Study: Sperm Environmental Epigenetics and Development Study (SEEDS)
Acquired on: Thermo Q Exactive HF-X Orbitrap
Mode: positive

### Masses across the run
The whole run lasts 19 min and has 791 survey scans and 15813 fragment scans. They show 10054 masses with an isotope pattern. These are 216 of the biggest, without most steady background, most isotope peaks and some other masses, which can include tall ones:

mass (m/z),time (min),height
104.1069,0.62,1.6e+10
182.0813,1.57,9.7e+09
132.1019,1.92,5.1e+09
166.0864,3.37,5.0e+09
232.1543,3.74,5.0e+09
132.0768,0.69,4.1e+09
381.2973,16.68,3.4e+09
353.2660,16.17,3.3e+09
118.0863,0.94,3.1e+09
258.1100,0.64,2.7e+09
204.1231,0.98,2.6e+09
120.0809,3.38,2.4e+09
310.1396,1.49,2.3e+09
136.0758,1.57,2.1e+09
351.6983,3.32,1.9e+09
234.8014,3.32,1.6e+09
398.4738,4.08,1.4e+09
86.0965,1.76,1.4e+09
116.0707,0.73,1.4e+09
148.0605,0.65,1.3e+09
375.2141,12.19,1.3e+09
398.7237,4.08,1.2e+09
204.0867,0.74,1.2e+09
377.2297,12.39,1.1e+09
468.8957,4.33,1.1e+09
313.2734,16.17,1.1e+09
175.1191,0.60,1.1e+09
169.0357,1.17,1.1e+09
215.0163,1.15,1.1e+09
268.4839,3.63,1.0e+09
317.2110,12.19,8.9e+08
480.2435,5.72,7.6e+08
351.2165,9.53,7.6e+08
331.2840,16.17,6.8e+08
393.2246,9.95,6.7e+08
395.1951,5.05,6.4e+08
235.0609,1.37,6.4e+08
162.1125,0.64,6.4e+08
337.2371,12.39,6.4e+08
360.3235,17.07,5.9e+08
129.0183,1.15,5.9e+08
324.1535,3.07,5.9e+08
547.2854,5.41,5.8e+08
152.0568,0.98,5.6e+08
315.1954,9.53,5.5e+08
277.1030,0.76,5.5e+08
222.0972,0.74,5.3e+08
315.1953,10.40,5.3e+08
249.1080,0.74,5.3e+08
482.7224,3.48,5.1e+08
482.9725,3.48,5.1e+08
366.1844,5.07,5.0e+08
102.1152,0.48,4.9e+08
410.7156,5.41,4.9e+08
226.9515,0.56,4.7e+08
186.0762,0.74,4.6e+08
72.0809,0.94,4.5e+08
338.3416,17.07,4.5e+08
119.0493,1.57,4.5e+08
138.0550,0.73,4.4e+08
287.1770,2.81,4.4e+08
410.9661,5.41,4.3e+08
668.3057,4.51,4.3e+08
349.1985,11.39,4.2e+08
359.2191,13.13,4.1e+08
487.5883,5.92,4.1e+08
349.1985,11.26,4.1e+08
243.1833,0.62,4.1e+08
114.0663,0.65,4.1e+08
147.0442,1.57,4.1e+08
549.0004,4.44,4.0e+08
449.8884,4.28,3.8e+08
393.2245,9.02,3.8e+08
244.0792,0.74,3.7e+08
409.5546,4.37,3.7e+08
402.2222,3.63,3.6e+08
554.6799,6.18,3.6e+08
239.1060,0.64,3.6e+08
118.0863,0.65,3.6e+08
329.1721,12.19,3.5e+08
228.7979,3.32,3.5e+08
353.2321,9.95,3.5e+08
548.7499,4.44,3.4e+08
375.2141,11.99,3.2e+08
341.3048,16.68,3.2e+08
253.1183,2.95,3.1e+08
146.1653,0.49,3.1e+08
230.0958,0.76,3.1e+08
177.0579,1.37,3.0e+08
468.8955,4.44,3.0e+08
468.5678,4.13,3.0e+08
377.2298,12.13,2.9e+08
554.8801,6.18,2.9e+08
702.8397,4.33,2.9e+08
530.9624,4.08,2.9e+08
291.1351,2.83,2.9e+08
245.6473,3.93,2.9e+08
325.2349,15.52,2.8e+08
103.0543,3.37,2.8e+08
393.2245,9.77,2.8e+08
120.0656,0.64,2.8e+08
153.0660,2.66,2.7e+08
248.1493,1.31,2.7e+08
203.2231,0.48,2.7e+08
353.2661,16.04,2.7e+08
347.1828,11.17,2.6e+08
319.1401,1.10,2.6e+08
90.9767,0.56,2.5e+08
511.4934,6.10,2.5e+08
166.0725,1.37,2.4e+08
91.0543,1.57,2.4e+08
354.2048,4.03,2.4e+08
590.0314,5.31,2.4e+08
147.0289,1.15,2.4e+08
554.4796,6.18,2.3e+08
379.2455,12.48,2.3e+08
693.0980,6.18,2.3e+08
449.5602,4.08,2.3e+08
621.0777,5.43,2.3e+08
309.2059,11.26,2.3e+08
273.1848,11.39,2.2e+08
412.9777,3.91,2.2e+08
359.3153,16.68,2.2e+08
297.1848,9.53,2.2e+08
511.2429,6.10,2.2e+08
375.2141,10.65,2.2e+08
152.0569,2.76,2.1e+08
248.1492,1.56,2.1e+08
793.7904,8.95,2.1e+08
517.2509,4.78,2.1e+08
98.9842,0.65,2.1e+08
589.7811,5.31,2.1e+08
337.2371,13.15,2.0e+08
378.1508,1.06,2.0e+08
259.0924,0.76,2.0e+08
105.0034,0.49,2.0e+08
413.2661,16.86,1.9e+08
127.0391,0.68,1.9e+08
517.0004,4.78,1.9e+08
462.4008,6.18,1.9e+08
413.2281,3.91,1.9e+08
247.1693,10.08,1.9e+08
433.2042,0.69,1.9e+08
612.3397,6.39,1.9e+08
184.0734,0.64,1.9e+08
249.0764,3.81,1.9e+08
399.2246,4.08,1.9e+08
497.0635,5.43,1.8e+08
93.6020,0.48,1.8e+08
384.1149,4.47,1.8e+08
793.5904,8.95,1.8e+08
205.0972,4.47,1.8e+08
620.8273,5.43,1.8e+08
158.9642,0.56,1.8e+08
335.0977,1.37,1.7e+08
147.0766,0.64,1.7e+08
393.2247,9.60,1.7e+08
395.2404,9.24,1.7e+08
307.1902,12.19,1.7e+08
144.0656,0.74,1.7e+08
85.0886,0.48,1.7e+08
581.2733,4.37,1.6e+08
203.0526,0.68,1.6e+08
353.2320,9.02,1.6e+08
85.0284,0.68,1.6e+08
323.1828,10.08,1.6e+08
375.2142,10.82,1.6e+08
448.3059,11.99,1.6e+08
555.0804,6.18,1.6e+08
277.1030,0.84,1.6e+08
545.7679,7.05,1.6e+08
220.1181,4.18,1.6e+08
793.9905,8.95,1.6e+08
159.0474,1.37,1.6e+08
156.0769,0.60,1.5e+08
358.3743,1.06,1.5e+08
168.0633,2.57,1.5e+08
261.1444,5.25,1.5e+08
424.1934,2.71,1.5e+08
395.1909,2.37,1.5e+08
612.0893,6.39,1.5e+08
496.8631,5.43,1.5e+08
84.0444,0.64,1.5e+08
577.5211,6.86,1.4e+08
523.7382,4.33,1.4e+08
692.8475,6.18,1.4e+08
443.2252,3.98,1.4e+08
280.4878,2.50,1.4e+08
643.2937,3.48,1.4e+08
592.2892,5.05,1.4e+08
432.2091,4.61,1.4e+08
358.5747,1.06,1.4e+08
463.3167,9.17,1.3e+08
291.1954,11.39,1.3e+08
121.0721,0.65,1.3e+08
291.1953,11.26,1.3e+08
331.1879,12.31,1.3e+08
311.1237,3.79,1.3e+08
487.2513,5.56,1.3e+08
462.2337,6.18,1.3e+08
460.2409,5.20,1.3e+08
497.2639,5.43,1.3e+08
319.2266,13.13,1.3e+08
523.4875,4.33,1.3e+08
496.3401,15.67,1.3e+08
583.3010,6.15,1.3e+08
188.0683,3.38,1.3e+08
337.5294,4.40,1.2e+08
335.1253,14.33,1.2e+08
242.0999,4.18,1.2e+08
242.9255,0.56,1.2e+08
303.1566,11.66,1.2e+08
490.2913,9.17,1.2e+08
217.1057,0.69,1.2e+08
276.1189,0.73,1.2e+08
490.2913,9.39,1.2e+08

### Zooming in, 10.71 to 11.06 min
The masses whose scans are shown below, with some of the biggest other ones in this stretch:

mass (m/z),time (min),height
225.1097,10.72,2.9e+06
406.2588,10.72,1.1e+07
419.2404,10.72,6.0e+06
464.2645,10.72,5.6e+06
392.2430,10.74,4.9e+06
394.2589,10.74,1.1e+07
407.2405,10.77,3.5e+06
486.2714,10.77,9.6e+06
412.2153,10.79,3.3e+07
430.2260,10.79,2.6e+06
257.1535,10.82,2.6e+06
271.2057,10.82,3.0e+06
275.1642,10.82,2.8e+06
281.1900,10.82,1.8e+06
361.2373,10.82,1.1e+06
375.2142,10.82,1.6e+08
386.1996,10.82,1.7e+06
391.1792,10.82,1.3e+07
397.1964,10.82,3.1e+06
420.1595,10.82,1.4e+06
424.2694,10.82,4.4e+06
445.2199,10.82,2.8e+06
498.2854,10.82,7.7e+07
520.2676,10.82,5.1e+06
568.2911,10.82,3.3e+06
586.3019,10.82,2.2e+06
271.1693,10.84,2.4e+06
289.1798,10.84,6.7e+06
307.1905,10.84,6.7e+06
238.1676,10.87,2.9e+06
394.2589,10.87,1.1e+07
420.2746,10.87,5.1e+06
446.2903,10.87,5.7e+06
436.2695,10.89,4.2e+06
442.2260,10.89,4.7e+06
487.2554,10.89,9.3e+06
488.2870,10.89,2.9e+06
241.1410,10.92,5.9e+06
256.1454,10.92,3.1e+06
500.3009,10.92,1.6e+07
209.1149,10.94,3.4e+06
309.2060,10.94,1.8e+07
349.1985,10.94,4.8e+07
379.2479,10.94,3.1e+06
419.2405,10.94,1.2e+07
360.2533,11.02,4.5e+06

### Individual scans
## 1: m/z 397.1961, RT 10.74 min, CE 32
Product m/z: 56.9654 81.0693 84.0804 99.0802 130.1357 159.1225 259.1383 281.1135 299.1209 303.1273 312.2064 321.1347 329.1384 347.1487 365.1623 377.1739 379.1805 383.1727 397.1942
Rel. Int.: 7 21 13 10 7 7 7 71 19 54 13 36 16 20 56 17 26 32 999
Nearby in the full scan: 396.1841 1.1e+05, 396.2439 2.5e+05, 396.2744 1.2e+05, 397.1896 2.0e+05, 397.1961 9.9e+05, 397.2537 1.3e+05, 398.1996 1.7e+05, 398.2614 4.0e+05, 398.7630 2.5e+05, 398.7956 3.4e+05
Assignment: By mass alone: 99.0802 C6H11O+, 84.0804 C5H10N+. Often a marker: 84.0804 (lysine or pipecolate immonium); isomers are possible.

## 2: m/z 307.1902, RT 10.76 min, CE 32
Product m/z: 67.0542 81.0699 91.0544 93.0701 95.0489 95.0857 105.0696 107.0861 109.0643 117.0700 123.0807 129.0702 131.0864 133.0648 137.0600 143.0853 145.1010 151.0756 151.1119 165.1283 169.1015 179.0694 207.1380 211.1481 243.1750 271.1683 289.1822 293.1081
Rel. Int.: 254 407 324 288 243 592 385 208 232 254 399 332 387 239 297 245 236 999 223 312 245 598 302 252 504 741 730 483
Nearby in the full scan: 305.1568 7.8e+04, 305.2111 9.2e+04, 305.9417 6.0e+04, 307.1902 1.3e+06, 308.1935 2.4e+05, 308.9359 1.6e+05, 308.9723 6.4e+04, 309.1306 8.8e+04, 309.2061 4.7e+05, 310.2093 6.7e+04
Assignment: Mass differences fit 2 H2O to 271.1683, CH2O2 + H2O to 243.1750. By mass alone: 151.0756 C9H11O2+, 123.0807 C8H11O+, 105.0696 C8H9+, 95.0857 C7H11+, 81.0699 C6H9+.

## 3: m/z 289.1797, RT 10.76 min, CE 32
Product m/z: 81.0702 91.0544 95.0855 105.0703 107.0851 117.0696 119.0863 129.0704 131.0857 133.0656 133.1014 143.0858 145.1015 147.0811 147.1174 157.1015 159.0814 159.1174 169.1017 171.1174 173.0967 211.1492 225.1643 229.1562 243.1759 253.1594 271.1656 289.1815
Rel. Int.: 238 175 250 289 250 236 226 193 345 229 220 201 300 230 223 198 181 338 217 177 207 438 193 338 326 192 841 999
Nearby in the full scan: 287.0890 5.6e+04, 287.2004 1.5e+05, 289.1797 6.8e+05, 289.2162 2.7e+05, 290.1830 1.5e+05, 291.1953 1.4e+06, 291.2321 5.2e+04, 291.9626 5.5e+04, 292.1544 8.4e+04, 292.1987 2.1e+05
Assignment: Fragments: 211.1492 C16H19+, 131.0857 C10H11+. The ion is C18H25O3+.

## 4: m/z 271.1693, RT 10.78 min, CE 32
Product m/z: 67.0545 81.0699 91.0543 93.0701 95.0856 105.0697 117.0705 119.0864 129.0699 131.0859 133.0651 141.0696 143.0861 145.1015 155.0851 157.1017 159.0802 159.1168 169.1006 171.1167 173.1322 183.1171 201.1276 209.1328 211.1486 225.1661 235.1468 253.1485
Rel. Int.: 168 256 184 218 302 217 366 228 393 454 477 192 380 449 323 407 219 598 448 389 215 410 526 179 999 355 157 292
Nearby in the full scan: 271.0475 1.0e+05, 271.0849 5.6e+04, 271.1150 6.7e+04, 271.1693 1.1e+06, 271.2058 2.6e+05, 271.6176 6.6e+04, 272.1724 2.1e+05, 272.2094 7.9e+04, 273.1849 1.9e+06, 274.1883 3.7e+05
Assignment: Candidate ion formulas, none certain: C18H23O2+, score 0.90. Under C18H23O2+: assigned ions: 211.1486 C16H19+, 159.1168 C12H15+. Mass differences fit C2H4O2 to 211.1486.

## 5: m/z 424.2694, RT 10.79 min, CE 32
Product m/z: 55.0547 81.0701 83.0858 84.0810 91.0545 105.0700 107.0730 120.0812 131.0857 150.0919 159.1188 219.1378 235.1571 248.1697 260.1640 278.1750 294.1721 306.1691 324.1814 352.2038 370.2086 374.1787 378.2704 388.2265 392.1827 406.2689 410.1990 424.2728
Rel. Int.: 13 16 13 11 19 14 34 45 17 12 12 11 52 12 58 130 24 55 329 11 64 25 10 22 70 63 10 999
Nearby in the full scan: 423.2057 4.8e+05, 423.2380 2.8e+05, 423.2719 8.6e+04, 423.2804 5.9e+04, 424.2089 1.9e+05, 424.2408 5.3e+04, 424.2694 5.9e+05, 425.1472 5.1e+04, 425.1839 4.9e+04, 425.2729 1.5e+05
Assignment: Candidate ion formulas, none certain: C23H38NO6+, score 0.58. Under C23H38NO6+: fragment formulas: 324.1814 C17H26NO5+, 278.1750 C16H24NO3+, 260.1640 C16H22NO2+.

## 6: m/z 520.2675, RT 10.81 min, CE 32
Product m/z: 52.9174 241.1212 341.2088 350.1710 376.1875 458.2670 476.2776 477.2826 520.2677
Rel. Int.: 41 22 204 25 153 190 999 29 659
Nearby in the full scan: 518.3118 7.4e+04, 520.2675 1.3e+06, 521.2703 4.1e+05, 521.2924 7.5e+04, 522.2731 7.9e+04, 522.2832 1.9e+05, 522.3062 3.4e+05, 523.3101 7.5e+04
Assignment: Assigned product ions: 476.2776 C28H39NNaO4+, 458.2670 C28H37NNaO3+, 341.2088 C20H30NaO3+. C29H39NNaO6+; most likely C29H39NO6 as [M+Na]+. No structure assigned.

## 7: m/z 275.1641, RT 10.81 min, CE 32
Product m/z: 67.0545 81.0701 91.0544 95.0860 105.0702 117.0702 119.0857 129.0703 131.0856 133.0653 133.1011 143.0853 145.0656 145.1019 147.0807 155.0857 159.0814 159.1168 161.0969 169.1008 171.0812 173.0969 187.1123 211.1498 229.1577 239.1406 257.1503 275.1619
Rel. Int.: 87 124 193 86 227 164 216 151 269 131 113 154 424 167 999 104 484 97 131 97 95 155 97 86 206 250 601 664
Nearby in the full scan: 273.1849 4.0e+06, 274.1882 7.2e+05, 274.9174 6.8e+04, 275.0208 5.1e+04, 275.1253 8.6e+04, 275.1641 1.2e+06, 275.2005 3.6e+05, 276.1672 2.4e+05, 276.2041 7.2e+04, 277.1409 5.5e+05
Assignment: Mass differences fit CH2O2 to 229.1577. By mass alone: 145.1019 C11H13+, 131.0856 C10H11+, 119.0857 C9H11+, 105.0702 C8H9+, 91.0544 C7H7+. Often a marker: 91.0544 (benzyl or tropylium); isomers are possible.

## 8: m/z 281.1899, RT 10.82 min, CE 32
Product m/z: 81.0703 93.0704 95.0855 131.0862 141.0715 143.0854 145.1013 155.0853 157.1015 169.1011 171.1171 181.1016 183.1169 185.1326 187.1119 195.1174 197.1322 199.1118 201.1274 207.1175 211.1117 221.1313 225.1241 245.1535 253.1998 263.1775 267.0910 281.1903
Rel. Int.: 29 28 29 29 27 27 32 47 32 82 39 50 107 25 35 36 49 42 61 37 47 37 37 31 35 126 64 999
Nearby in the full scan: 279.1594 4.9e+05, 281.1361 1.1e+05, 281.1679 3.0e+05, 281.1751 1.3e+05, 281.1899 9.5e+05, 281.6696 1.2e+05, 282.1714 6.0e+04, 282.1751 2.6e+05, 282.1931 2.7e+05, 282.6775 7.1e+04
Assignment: Assigned product ions: 183.1169 C14H15+, 169.1011 C13H13+. The ion is C20H25O+.

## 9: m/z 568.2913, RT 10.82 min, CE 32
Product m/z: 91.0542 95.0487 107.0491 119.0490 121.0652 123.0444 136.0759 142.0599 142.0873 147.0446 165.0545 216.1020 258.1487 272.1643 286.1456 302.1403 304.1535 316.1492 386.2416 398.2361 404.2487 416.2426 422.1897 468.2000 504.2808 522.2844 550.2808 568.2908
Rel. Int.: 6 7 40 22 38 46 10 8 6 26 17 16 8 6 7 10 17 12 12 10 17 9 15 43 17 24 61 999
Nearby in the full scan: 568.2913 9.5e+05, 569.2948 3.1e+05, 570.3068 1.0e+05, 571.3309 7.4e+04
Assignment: Assigned ions: 550.2808 C32H40NO7+, 522.2844 C31H40NO6+, 147.0446 C9H7O2+, 123.0444 C7H7O2+, 121.0652 C8H9O+, 107.0491 C7H7O+. Ion formula probably C32H42NO8+.
Possible structures for C32H41NO8 [M+H]+ (probability):
  CC12CCC3C(CCC4(O)CC(O)CCC34C=NC(Cc3ccc(O)cc3)C(=O)O)C1(O)CCC2C1=CC(=O)OC1 (in silico): 0.15
  other: 0.85

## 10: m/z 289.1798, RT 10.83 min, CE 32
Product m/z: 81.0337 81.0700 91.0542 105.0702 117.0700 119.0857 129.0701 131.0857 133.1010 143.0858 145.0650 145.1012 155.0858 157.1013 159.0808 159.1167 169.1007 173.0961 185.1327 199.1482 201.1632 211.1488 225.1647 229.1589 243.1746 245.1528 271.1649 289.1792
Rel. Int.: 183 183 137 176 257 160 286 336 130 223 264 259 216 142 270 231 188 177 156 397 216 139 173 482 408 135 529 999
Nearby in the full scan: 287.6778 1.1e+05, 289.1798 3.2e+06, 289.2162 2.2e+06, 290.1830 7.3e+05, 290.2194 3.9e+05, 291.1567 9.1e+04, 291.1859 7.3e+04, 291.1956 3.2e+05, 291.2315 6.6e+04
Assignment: Assigned ions: 243.1746 C17H23O+, 229.1589 C16H21O+, 199.1482 C15H19+. The ion is C18H25O3+.

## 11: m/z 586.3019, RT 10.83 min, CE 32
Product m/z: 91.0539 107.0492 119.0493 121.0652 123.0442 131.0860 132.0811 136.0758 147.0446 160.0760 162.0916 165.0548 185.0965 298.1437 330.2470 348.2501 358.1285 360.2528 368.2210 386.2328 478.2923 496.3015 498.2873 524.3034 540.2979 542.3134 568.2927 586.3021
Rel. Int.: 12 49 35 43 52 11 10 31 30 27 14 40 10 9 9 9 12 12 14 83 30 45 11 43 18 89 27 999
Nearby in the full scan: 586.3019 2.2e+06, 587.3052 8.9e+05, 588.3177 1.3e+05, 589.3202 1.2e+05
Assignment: Assigned ions: 542.3134 C31H44NO7+, 386.2328 C23H32NO4+, 123.0442 C7H7O2+, 107.0492 C7H7O+. Ion formula probably C32H44NO9+.

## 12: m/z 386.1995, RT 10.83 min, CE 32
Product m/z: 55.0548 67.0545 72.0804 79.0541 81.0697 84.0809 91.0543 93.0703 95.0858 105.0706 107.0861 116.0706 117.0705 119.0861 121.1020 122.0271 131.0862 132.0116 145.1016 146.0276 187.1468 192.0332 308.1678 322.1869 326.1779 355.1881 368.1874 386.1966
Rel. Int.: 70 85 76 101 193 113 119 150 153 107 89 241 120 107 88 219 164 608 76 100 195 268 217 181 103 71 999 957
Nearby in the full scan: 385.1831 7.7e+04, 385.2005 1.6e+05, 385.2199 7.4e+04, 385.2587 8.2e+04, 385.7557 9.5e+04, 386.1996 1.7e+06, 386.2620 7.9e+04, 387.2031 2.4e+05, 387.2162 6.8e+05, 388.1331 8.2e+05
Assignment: Mass differences fit C2H4O2 to 326.1779. By mass alone: 131.0862 C10H11+, 116.0706 C5H10NO2+, 95.0858 C7H11+, 93.0703 C7H9+, 81.0697 C6H9+.

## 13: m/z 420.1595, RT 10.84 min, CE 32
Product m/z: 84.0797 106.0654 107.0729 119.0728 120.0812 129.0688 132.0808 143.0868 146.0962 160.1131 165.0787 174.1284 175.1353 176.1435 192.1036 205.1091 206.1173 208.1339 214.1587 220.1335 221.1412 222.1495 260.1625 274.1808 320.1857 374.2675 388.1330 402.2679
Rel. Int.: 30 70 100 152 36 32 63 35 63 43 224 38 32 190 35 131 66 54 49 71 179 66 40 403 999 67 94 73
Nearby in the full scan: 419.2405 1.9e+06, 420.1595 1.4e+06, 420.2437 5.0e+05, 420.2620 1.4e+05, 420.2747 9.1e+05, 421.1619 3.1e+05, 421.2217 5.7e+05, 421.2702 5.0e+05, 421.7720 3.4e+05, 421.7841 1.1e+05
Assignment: Probably not a sample metabolite as such: iron adduct ion, FeC18H35NO4Cl+. A better scan would help confirm this. The spectrum may be mixed.

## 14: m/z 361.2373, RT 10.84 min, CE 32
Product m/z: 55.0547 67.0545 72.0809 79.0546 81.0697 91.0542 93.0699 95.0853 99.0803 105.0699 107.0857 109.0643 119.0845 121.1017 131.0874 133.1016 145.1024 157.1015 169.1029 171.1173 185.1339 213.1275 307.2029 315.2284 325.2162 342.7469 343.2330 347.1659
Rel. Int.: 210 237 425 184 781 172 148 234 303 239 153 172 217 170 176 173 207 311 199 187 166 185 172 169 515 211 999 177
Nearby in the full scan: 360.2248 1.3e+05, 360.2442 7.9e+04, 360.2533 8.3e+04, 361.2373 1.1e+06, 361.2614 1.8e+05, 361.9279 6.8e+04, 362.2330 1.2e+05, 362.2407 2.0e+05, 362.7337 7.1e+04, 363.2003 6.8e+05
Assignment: Fragment formulas: 325.2162 C22H29O2+, 157.1015 C12H13+, 99.0803 C6H11O+, 81.0697 C6H9+. The ion is C22H33O4+.

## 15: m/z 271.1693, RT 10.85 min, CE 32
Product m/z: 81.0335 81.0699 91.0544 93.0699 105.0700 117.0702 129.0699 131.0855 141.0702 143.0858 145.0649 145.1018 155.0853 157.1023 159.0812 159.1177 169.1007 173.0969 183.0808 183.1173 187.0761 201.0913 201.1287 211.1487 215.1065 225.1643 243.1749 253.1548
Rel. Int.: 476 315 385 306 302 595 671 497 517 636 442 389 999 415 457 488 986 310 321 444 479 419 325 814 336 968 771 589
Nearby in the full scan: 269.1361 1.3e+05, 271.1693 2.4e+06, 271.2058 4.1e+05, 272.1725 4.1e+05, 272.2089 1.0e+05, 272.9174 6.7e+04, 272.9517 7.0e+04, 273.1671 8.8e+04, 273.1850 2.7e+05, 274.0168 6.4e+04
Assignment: Mass differences fit CO to 243.1749, CH2O2 to 225.1643, C4H8 to 215.1065, C2H4O2 to 211.1487. By mass alone: 155.0853 C12H11+, 143.0858 C11H11+, 141.0702 C11H9+, 129.0699 C10H9+, 117.0702 C9H9+.

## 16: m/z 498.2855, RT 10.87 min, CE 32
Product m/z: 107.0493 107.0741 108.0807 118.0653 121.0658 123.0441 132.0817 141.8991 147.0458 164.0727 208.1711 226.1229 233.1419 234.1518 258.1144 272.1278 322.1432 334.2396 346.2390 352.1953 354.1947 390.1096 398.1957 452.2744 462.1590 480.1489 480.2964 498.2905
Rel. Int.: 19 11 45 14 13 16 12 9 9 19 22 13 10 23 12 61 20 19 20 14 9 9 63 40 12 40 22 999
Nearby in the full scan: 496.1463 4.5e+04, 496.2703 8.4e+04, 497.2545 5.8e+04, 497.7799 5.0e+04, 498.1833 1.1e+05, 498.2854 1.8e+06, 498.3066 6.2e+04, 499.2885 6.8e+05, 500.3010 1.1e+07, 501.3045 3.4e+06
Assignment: Elutes with scan 6, and together they fit one molecule, C29H39NO6, as [M+Na]+ there and [M+H]+ here. From this scan alone: By mass alone: 123.0441 C7H7O2+, 118.0653 C8H8N+, 108.0807 C7H10N+, 107.0493 C7H7O+.

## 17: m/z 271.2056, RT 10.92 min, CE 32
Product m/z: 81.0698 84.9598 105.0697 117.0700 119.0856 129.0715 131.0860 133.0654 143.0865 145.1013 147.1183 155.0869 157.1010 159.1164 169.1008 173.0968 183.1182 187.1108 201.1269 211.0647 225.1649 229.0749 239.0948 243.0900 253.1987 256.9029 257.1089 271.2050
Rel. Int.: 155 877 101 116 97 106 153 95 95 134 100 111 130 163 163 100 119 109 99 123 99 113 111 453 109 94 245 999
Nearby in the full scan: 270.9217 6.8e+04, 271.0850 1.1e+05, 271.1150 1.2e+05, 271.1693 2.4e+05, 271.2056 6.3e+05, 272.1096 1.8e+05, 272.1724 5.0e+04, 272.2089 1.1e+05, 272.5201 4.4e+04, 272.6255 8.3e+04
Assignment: The ion is C19H27O+. A better scan would help confirm this.

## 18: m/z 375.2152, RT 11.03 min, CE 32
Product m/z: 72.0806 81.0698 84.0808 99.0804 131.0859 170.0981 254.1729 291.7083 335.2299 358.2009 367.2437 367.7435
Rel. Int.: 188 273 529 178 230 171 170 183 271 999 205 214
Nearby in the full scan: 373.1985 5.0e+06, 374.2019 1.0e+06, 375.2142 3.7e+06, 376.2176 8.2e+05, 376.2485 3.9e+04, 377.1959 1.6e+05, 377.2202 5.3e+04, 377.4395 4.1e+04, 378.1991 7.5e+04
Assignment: By mass alone: 131.0859 C10H11+, 99.0804 C6H11O+, 84.0808 C5H10N+, 81.0698 C6H9+, 72.0806 C4H10N+. Often a marker: 84.0808 (lysine or pipecolate immonium); isomers are possible.

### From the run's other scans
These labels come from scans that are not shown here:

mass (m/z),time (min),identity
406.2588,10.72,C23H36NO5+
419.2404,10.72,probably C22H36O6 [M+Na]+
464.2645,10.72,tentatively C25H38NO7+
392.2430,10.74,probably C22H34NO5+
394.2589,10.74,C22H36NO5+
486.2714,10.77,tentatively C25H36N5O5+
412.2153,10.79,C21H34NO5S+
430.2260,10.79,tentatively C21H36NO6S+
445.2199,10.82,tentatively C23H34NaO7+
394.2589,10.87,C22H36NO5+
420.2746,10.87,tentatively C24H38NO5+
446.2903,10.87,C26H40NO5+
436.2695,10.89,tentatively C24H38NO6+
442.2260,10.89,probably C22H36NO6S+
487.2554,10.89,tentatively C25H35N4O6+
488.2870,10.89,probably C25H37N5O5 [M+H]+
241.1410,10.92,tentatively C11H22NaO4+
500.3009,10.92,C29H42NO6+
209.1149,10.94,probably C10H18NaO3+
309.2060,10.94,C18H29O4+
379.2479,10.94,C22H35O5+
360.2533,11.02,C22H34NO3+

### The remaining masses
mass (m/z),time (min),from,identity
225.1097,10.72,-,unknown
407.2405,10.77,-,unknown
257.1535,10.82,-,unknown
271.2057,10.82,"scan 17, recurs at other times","probably C19H27O+ (perhaps background, or a peak's tail)"
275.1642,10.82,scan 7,unknown
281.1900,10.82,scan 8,C20H25O+
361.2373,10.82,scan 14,C22H33O4+
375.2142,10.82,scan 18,unknown
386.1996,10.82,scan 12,unknown
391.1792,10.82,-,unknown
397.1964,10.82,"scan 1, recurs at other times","unknown (perhaps background, or a peak's tail)"
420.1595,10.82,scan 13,probably an iron adduct ion
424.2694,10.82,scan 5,unknown
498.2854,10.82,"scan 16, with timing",probably [M+H]+ of the molecule that gives 520.2676 (C29H39NO6)
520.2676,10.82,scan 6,probably C29H39NO6 [M+Na]+
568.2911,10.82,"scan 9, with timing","C32H42NO8+, probably an in-source fragment of the molecule that gives 586.3019 (tentatively C32H44NO9+)"
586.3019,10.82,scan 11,tentatively C32H44NO9+
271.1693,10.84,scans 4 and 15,unknown
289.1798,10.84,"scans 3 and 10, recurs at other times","C18H25O3+ (perhaps background, or a peak's tail)"
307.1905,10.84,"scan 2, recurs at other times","unknown (perhaps background, or a peak's tail)"
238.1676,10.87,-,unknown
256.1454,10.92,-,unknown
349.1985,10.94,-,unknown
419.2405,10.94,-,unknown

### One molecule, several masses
- At 10.82 min, 2 masses probably come from one molecule, C29H39NO6: 520.2676 [M+Na]+ and 498.2854 [M+H]+.